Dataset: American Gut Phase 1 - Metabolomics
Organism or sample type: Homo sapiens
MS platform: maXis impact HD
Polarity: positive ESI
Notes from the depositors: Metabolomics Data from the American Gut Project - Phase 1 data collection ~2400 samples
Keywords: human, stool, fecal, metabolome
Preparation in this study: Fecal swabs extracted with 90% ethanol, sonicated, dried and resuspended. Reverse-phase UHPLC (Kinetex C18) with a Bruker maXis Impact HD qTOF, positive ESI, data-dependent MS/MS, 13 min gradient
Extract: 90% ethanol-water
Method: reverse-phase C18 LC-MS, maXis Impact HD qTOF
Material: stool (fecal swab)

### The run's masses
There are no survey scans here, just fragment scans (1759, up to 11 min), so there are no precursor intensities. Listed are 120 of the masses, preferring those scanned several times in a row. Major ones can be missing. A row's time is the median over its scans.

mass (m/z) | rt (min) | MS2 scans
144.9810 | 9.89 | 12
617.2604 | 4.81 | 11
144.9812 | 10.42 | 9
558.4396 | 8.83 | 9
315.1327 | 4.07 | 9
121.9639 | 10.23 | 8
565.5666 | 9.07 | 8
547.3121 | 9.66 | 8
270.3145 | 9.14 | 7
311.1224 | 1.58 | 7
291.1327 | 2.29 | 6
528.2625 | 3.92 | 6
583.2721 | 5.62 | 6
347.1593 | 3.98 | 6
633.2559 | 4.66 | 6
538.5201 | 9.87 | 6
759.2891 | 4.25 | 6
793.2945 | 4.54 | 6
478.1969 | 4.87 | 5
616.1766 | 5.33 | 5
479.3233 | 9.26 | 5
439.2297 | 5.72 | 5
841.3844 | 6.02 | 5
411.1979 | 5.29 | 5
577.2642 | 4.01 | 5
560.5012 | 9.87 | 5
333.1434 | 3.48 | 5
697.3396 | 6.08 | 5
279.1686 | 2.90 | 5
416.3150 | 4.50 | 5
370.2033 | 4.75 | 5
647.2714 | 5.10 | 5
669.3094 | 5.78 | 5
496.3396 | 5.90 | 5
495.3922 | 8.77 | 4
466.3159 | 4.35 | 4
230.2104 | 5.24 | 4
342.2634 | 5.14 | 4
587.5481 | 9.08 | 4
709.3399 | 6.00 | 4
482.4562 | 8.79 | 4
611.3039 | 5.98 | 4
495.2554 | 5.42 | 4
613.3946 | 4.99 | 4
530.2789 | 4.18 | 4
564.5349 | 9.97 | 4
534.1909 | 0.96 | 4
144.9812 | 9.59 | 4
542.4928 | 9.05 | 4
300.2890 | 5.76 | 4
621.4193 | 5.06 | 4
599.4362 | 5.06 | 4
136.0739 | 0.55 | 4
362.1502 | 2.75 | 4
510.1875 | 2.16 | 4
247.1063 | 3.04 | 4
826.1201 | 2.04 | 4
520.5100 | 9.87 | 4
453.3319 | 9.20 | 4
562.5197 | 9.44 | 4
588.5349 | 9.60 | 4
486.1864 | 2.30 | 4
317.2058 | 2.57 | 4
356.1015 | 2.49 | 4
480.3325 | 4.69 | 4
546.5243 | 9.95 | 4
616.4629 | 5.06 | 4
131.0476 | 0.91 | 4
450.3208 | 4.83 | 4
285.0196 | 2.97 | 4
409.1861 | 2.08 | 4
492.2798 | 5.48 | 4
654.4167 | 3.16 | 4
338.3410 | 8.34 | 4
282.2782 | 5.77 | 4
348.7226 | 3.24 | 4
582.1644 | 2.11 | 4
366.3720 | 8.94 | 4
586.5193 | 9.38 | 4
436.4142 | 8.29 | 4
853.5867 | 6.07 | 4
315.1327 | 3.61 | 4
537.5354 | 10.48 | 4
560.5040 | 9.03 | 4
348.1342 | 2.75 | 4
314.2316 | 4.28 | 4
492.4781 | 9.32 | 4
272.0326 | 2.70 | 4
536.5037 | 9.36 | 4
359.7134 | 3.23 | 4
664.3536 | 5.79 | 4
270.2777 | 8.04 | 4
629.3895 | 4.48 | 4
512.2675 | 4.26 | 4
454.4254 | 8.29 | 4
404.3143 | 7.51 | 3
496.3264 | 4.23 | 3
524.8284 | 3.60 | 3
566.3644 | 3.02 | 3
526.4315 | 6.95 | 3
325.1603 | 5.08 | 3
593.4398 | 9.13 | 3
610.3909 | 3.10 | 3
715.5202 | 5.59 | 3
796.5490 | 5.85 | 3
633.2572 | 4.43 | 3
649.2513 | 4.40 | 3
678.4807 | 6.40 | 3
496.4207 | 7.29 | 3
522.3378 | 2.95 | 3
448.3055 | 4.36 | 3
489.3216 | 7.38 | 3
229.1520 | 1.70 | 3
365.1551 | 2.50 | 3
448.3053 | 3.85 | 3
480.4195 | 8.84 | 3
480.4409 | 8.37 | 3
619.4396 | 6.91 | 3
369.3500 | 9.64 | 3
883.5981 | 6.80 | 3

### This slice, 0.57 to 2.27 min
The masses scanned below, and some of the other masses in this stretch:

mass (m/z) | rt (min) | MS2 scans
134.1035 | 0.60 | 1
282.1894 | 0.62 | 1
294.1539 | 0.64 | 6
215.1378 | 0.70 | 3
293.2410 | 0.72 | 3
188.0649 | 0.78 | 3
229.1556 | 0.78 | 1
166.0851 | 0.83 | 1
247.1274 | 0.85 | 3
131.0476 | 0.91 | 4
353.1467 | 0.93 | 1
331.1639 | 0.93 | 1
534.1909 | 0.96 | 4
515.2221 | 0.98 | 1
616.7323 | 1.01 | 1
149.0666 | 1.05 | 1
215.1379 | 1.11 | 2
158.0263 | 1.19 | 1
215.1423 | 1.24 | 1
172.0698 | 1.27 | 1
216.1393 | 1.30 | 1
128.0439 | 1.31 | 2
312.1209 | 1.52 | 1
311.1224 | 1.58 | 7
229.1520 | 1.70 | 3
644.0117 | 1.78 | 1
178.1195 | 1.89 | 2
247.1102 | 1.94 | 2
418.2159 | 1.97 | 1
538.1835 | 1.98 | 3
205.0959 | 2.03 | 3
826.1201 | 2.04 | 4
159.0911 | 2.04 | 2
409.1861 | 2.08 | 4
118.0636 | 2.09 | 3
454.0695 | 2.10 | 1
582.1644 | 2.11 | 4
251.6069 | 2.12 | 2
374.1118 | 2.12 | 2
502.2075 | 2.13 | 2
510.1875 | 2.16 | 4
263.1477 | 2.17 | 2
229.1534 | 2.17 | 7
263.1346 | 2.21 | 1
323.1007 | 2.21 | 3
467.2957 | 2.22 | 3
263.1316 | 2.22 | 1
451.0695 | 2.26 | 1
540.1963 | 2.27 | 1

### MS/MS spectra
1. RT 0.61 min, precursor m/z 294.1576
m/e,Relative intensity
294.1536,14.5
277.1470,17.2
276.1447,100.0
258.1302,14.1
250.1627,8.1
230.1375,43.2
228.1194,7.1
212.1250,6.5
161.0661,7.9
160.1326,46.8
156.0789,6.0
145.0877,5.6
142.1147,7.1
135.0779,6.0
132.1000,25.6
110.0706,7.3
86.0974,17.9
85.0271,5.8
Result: Losses from the precursor: H2O to 276.1447. By mass alone: 86.0974 C5H12N+. Formula: undetermined. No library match.

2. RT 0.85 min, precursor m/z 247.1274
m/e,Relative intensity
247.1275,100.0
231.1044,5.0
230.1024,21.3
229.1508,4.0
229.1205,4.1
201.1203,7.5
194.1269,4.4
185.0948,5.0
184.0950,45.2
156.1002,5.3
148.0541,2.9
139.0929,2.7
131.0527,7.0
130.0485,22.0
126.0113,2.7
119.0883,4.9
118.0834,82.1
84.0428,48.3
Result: C10H19N2O5+; most likely C10H18N2O5 as [M+H]+. No structure assigned. This scan alone may not settle the call. Estimated probability 0.77.
Chance of each structure for C10H18N2O5 [M+H]+:
  27% gamma-glutamylvaline, CC(C)C(NC(=O)CCC(N)C(=O)O)C(=O)O
  8% 2-amino-5-[[(1S)-1-carboxybutyl]amino]-5-oxopentanoic acid, CCCC(NC(=O)CCC(N)C(=O)O)C(=O)O
  3% H-glu-val-oh, CC(C)C(NC(=O)C(N)CCC(=O)O)C(=O)O
  62% none of these
Annotated peaks:
  84.0428 C4H6NO+
  130.0485 C5H8NO3+
  156.1002 C8H14NO2+ (loss of C2H5NO3)
  184.0950 C9H14NO3+ (loss of CH5NO2)
  230.1024 C10H16NO5+ (loss of NH3)
  247.1275 C10H19N2O5+ precursor

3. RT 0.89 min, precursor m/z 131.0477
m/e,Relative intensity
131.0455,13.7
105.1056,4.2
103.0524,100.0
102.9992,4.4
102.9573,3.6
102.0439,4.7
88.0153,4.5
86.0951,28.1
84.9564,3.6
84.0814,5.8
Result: Losses from the precursor: CO to 103.0524. Formula: undetermined. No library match.

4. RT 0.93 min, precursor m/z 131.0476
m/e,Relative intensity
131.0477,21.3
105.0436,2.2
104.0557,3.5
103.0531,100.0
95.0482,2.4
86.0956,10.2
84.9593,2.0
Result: Losses from the precursor: CO to 103.0531. Formula: undetermined. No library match.

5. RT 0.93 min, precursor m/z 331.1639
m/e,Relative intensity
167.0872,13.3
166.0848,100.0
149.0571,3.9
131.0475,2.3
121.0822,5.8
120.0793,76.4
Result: Ion formula C18H23N2O4+; adduct and structure open. Estimated probability 1.00.
Annotated peaks:
  120.0793 C8H10N+
  166.0848 C9H12NO2+

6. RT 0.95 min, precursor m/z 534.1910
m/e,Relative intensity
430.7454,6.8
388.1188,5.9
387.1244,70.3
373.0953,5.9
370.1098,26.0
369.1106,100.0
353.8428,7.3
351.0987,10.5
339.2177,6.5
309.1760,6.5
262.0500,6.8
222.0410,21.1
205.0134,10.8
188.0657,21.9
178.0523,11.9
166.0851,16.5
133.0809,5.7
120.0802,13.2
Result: By mass alone: 120.0802 C8H10N+. Formula candidates: C21H32N3O13+ 0.11. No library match.

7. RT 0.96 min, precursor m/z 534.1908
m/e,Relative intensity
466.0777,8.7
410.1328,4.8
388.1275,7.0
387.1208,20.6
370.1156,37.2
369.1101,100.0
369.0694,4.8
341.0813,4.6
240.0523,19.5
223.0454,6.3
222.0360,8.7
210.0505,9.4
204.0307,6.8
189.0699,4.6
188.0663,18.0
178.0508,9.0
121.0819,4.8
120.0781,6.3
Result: Formula candidates: C21H32N3O13+ 0.10. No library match.

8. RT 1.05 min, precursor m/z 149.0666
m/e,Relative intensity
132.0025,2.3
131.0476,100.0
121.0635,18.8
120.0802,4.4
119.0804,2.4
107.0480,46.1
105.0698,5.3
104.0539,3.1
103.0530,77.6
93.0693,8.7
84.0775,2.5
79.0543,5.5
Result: Formula: undetermined. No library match.

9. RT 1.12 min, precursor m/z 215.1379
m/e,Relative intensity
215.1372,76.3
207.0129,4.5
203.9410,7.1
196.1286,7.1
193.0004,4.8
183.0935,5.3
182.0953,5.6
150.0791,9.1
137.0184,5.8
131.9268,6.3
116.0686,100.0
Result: C10H19N2O3+; most likely C10H18N2O3 as [M+H]+. No structure assigned. Estimated probability 0.86. Class: Carboxylic acids and derivatives. This scan alone may not settle the call.
Annotated peaks:
  116.0686 C5H10NO2+ (loss of C5H9NO)
  215.1372 C10H19N2O3+ precursor

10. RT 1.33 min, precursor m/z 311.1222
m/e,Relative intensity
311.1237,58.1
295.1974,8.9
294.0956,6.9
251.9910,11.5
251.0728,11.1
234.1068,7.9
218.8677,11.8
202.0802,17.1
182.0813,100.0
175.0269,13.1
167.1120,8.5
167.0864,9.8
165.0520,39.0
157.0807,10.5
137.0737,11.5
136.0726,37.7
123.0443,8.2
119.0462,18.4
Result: [M+H]+ of C14H18N2O6; probably Glutamyltyrosine, NC(CCC(=O)NC(Cc1ccc(O)cc1)C(=O)O)C(=O)O or a near isomer. Estimated probability 0.75.
Chance of each structure for C14H18N2O6 [M+H]+:
  43% Glutamyltyrosine, NC(CCC(=O)NC(Cc1ccc(O)cc1)C(=O)O)C(=O)O
  12% alpha-Glutamyl-Tyrosine, NC(CCC(=O)O)C(=O)NC(Cc1ccc(O)cc1)C(=O)O
  3% NC(CCC(=O)NC(Cc1cccc(O)c1)C(=O)O)C(=O)O (in silico)
  42% none of these
Annotated peaks:
  123.0443 C7H7O2+
  182.0813 C9H12NO3+
  294.0956 C14H16NO6+ (loss of NH3)
  311.1237 C14H19N2O6+ precursor

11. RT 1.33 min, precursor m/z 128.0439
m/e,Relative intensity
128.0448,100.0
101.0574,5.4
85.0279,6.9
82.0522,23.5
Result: Best ion formula, uncertain: C4H6N3O2+. May be an in-source fragment.

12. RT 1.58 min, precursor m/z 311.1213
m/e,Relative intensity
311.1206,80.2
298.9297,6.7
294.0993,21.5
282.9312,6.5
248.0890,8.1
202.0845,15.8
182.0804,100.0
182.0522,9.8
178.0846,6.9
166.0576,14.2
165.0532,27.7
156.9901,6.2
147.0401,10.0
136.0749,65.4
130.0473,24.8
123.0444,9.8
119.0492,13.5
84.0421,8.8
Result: Tentative: Glutamyltyrosine (C14H18N2O6, [M+H]+), NC(CCC(O)=NC(Cc1ccc(O)cc1)C(=O)O)C(=O)O, or a close isomer. Class: Carboxylic acids and derivatives.
Annotated peaks:
  119.0492 C8H7O+
  123.0444 C7H7O2+
  136.0749 C8H10NO+
  147.0401 C4H7N2O4+
  165.0532 C9H9O3+
  182.0804 C9H12NO3+
  202.0845 C12H12NO2+
  248.0890 C13H14NO4+ (loss of CH5NO2)
  311.1206 C14H19N2O6+ precursor

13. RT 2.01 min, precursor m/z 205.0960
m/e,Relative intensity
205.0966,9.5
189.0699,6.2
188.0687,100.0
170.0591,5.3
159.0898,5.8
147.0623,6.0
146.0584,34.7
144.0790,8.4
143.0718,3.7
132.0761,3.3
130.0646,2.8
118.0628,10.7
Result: [M+H]+, C11H12N2O2, NC(Cc1c[nH]c2ccccc12)C(=O)O, Tryptophan [level 2] The isomer O=C(O)CNCc1c[nH]c2ccccc12 fits about as well.
Annotated peaks:
  130.0646 C9H8N+ (loss of C2H5NO2)
  144.0790 C10H10N+ (loss of CH3NO2)
  146.0584 C9H8NO+ (loss of C2H5NO)
  159.0898 C10H11N2+ (loss of CH2O2)
  170.0591 C11H8NO+ (loss of H2O + NH3)
  188.0687 C11H10NO2+ (loss of NH3)
  205.0966 C11H13N2O2+ precursor

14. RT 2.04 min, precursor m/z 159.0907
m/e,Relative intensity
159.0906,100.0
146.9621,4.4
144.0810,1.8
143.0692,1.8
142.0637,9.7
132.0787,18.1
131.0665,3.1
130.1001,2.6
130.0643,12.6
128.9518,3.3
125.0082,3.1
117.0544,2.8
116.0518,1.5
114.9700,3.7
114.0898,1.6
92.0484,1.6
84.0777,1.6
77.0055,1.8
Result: C10H11N2+; most likely C10H10N2 as [M+H]+. No structure assigned. Estimated probability 0.94.
Chance of each structure for C10H10N2 [M+H]+:
  24% 1,5-Naphthalenediamine, Nc1cccc2c(N)cccc12
  3% 3H-3-benzazepin-7-amine, Nc1ccc2c(c1)C=CNC=C2
  73% none of these
Annotated peaks:
  92.0484 C6H6N+ (loss of C4H5N)
  130.0643 C9H8N+ (loss of CH3N)
  132.0787 C9H10N+ (loss of HCN)
  142.0637 C10H8N+ (loss of NH3)
  159.0906 C10H11N2+ precursor

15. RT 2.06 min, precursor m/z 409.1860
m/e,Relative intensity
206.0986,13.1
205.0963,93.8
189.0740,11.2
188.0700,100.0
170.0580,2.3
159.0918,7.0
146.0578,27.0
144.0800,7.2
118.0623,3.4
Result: Appears at about the same time as scan 13, and together they fit one molecule, C11H12N2O2, as [M+H]+ there and [2M+H]+ here. So this ion is probably C22H25N4O4+.
Annotated peaks:
  144.0800 C10H10N+
  159.0918 C10H11N2+
  188.0700 C11H10NO2+
  205.0963 C11H13N2O2+

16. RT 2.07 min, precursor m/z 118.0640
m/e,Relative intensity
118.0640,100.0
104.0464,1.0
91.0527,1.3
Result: Ion formula C8H8N+; adduct and structure open. This scan alone may not settle the call. Estimated probability 0.95.
Annotated peaks:
  91.0527 C7H7+ (loss of HCN)
  118.0640 C8H8N+ precursor

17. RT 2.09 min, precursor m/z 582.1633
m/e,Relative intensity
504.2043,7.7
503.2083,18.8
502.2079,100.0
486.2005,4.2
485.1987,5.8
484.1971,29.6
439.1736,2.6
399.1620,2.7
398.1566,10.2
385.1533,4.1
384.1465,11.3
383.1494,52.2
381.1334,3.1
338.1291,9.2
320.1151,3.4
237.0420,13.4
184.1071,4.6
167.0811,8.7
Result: Losses from the precursor: SO3 to 502.2079. Formula candidates: C26H34NO10P2+ 0.25. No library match.

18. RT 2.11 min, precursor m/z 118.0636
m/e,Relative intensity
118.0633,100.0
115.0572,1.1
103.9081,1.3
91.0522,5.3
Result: Ion formula C8H8N+; adduct and structure open. This scan alone may not settle the call.

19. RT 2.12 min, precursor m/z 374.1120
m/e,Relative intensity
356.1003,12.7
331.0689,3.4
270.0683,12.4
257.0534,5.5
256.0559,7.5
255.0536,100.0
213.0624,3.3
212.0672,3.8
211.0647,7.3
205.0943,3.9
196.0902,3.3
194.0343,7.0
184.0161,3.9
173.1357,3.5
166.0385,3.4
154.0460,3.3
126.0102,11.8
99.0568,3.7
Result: [M+H]+ of C13H19N5O6S; best candidate, uncertain: CC(N)C(NC(=O)C(=NOC(C)(C)C(=O)O)c1csc(N)n1)C(=O)O. Estimated probability 0.64. Class: Carboxylic acids and derivatives.
Chance of each structure for C13H19N5O6S [M+H]+:
  64% CC(N)C(NC(=O)C(=NOC(C)(C)C(=O)O)c1csc(N)n1)C(=O)O
  36% none of these
Annotated peaks:
  126.0102 C4H4N3S+
  255.0536 C9H11N4O3S+
  257.0534 C5H13N4O6S+
  270.0683 C10H12N3O6+
  356.1003 C13H18N5O5S+ (loss of H2O)

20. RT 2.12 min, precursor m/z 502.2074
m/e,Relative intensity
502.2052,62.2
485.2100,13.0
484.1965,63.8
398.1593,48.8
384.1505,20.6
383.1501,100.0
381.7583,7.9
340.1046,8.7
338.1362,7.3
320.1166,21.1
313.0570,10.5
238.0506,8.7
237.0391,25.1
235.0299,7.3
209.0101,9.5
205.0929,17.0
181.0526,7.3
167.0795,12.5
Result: Losses from the precursor: H2O to 484.1965. Formula: undetermined. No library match.

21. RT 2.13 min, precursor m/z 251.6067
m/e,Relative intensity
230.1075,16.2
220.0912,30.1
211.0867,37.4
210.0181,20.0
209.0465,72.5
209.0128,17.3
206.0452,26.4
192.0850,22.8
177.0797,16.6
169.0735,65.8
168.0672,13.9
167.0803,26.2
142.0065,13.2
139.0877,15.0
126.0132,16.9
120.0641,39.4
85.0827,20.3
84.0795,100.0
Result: Formula: undetermined. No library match.

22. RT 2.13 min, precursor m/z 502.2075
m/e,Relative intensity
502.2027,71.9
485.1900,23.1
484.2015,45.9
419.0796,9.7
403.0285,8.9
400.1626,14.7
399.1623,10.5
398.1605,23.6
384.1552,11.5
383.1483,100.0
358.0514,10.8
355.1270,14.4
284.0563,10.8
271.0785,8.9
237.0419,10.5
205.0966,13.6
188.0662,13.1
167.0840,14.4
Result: Formula: undetermined. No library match.

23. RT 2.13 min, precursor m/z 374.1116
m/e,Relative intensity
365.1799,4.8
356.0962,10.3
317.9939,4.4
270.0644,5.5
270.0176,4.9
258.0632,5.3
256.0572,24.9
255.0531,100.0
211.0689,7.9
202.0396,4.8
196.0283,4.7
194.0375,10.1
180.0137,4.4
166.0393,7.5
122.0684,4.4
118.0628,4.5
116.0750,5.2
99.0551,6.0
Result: [M+H]+ of C13H19N5O6S; best candidate, uncertain: CC(N)C(NC(=O)C(=NOC(C)(C)C(=O)O)c1csc(N)n1)C(=O)O. Estimated probability 0.62. Class: Carboxylic acids and derivatives. This scan alone may not settle the call.
Chance of each structure for C13H19N5O6S [M+H]+:
  62% CC(N)C(NC(=O)C(=NOC(C)(C)C(=O)O)c1csc(N)n1)C(=O)O
  38% none of these
Annotated peaks:
  99.0551 C4H7N2O+
  194.0375 C8H8N3OS+
  255.0531 C9H11N4O3S+
  270.0176 C9H8N3O5S+
  270.0644 C9H12N5O3S+

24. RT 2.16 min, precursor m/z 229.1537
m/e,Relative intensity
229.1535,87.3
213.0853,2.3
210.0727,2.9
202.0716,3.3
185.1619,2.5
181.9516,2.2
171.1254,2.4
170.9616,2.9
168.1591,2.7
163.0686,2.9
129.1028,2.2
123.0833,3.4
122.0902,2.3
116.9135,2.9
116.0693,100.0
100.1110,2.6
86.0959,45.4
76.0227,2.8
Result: C11H21N2O3+; most likely C11H20N2O3 as [M+H]+. No structure assigned. Estimated probability 0.93. Class: Carboxylic acids and derivatives. This scan alone may not settle the call.
Chance of each structure for C11H20N2O3 [M+H]+:
  8% H-Ile-Pro-OH, CCC(C)C(N)C(=O)N1CCCC1C(=O)O
  5% Leucylproline, CC(C)CC(N)C(=O)N1CCCC1C(=O)O
  87% none of these
Annotated peaks:
  86.0959 C5H12N+
  116.0693 C5H10NO2+
  229.1535 C11H21N2O3+ precursor

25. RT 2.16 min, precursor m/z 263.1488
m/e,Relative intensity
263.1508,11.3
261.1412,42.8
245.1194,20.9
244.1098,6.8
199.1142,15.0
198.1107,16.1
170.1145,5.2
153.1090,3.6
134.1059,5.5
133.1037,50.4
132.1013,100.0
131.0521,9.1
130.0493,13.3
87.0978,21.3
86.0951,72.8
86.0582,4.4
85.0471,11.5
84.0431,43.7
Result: By mass alone: 86.0951 C5H12N+. Formula: undetermined. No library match.

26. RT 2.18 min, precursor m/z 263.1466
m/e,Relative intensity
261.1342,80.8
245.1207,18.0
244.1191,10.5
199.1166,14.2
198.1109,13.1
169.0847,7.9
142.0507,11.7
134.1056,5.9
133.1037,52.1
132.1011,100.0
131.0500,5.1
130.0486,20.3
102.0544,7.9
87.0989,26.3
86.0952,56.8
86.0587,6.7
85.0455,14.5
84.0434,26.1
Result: By mass alone: 102.0544 C4H8NO2+, 86.0952 C5H12N+, 86.0587 C4H8NO+. Formula: undetermined. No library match.

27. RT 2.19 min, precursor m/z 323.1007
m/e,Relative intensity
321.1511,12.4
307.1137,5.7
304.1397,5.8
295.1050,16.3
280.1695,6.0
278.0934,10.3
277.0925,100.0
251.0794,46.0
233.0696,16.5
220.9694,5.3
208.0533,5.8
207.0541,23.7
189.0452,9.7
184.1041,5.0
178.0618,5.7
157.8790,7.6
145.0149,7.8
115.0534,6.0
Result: Best ion formula, uncertain: C18H15N2O4+. This scan alone may not settle the call.

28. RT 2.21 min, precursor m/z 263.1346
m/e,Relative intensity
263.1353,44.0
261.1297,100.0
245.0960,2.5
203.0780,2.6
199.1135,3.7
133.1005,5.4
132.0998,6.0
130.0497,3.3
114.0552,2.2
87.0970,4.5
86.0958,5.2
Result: By mass alone: 133.1005 C10H13+, 86.0958 C5H12N+. Formula: undetermined. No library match.

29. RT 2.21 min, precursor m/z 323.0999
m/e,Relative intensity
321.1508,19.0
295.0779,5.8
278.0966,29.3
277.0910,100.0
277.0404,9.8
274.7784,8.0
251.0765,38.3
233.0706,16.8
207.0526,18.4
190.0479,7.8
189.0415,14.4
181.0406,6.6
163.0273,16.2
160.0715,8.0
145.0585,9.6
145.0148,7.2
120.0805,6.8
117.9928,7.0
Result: Likely metal adduct ion. Estimated probability 0.51.

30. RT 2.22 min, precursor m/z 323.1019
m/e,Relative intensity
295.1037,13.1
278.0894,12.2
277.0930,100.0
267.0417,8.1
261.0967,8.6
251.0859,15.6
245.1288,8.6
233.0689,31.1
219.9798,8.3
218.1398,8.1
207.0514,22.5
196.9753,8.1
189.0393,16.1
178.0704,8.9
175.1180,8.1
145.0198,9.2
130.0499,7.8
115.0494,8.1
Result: Best ion formula, uncertain: C18H15N2O4+. This scan alone may not settle the call. Estimated probability 0.78.
Annotated peaks:
  115.0494 C4H7N2O2+
  130.0499 C5H8NO3+
  233.0689 C15H9N2O+ (loss of C3H6O3)
  277.0930 C17H13N2O2+ (loss of CH2O2)
  295.1037 C17H15N2O3+ (loss of CO)

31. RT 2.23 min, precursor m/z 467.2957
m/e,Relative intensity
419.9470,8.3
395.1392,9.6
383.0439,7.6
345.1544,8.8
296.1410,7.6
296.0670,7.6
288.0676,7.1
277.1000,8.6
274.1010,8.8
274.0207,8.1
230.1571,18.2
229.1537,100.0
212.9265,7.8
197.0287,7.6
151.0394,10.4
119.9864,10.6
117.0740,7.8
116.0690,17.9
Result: By mass alone: 116.0690 C5H10NO2+. Formula: undetermined. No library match.

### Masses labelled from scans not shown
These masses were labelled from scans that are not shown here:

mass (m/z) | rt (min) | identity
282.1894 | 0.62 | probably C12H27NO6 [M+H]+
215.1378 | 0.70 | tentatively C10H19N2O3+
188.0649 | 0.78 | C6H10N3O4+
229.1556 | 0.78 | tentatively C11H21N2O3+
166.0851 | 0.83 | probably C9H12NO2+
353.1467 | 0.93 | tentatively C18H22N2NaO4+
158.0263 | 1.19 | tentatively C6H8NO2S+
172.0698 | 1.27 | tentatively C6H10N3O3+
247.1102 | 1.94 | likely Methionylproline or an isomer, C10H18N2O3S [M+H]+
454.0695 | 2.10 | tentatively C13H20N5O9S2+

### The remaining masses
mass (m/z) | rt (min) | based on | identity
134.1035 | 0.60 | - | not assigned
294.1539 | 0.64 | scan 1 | not assigned
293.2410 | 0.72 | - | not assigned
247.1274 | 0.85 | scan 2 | probably C10H18N2O5 [M+H]+
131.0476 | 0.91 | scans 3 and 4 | not assigned
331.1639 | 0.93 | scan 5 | C18H23N2O4+
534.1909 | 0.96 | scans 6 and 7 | not assigned
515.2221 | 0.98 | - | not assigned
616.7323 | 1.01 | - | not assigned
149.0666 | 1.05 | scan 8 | not assigned
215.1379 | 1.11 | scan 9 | probably C10H18N2O3 [M+H]+
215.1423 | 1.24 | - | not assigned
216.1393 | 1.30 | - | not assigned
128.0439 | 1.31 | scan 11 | tentatively C4H6N3O2+
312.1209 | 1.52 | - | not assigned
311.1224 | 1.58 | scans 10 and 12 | likely Glutamyltyrosine or an isomer, C14H18N2O6 [M+H]+
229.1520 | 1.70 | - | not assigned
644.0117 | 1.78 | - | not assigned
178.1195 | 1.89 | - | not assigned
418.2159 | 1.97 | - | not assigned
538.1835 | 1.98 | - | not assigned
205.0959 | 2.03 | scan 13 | putatively Tryptophan or an isomer, C11H12N2O2 [M+H]+
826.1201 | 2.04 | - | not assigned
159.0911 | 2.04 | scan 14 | probably C10H10N2 [M+H]+
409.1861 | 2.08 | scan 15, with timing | probably [2M+H]+ of the molecule that gives 205.0959 (putatively Tryptophan or an isomer)
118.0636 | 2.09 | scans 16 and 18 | probably C8H8N+
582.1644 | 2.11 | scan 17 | not assigned
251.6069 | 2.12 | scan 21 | not assigned
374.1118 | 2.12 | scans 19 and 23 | tentatively CC(N)C(NC(=O)C(=NOC(C)(C)C(=O)O)c1csc(N)n1)C(=O)O, C13H19N5O6S [M+H]+
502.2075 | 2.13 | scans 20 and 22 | not assigned
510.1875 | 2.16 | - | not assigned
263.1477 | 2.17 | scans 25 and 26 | not assigned
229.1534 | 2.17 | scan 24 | probably C11H20N2O3 [M+H]+
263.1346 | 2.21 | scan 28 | not assigned
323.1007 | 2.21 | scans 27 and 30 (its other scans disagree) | tentatively C18H15N2O4+
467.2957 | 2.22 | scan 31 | not assigned
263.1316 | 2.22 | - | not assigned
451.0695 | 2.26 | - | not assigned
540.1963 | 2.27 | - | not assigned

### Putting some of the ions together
- At 2.03 min, 2 masses probably come from one molecule, putatively Tryptophan or an isomer (C11H12N2O2): 205.0959 [M+H]+ and 409.1861 [2M+H]+.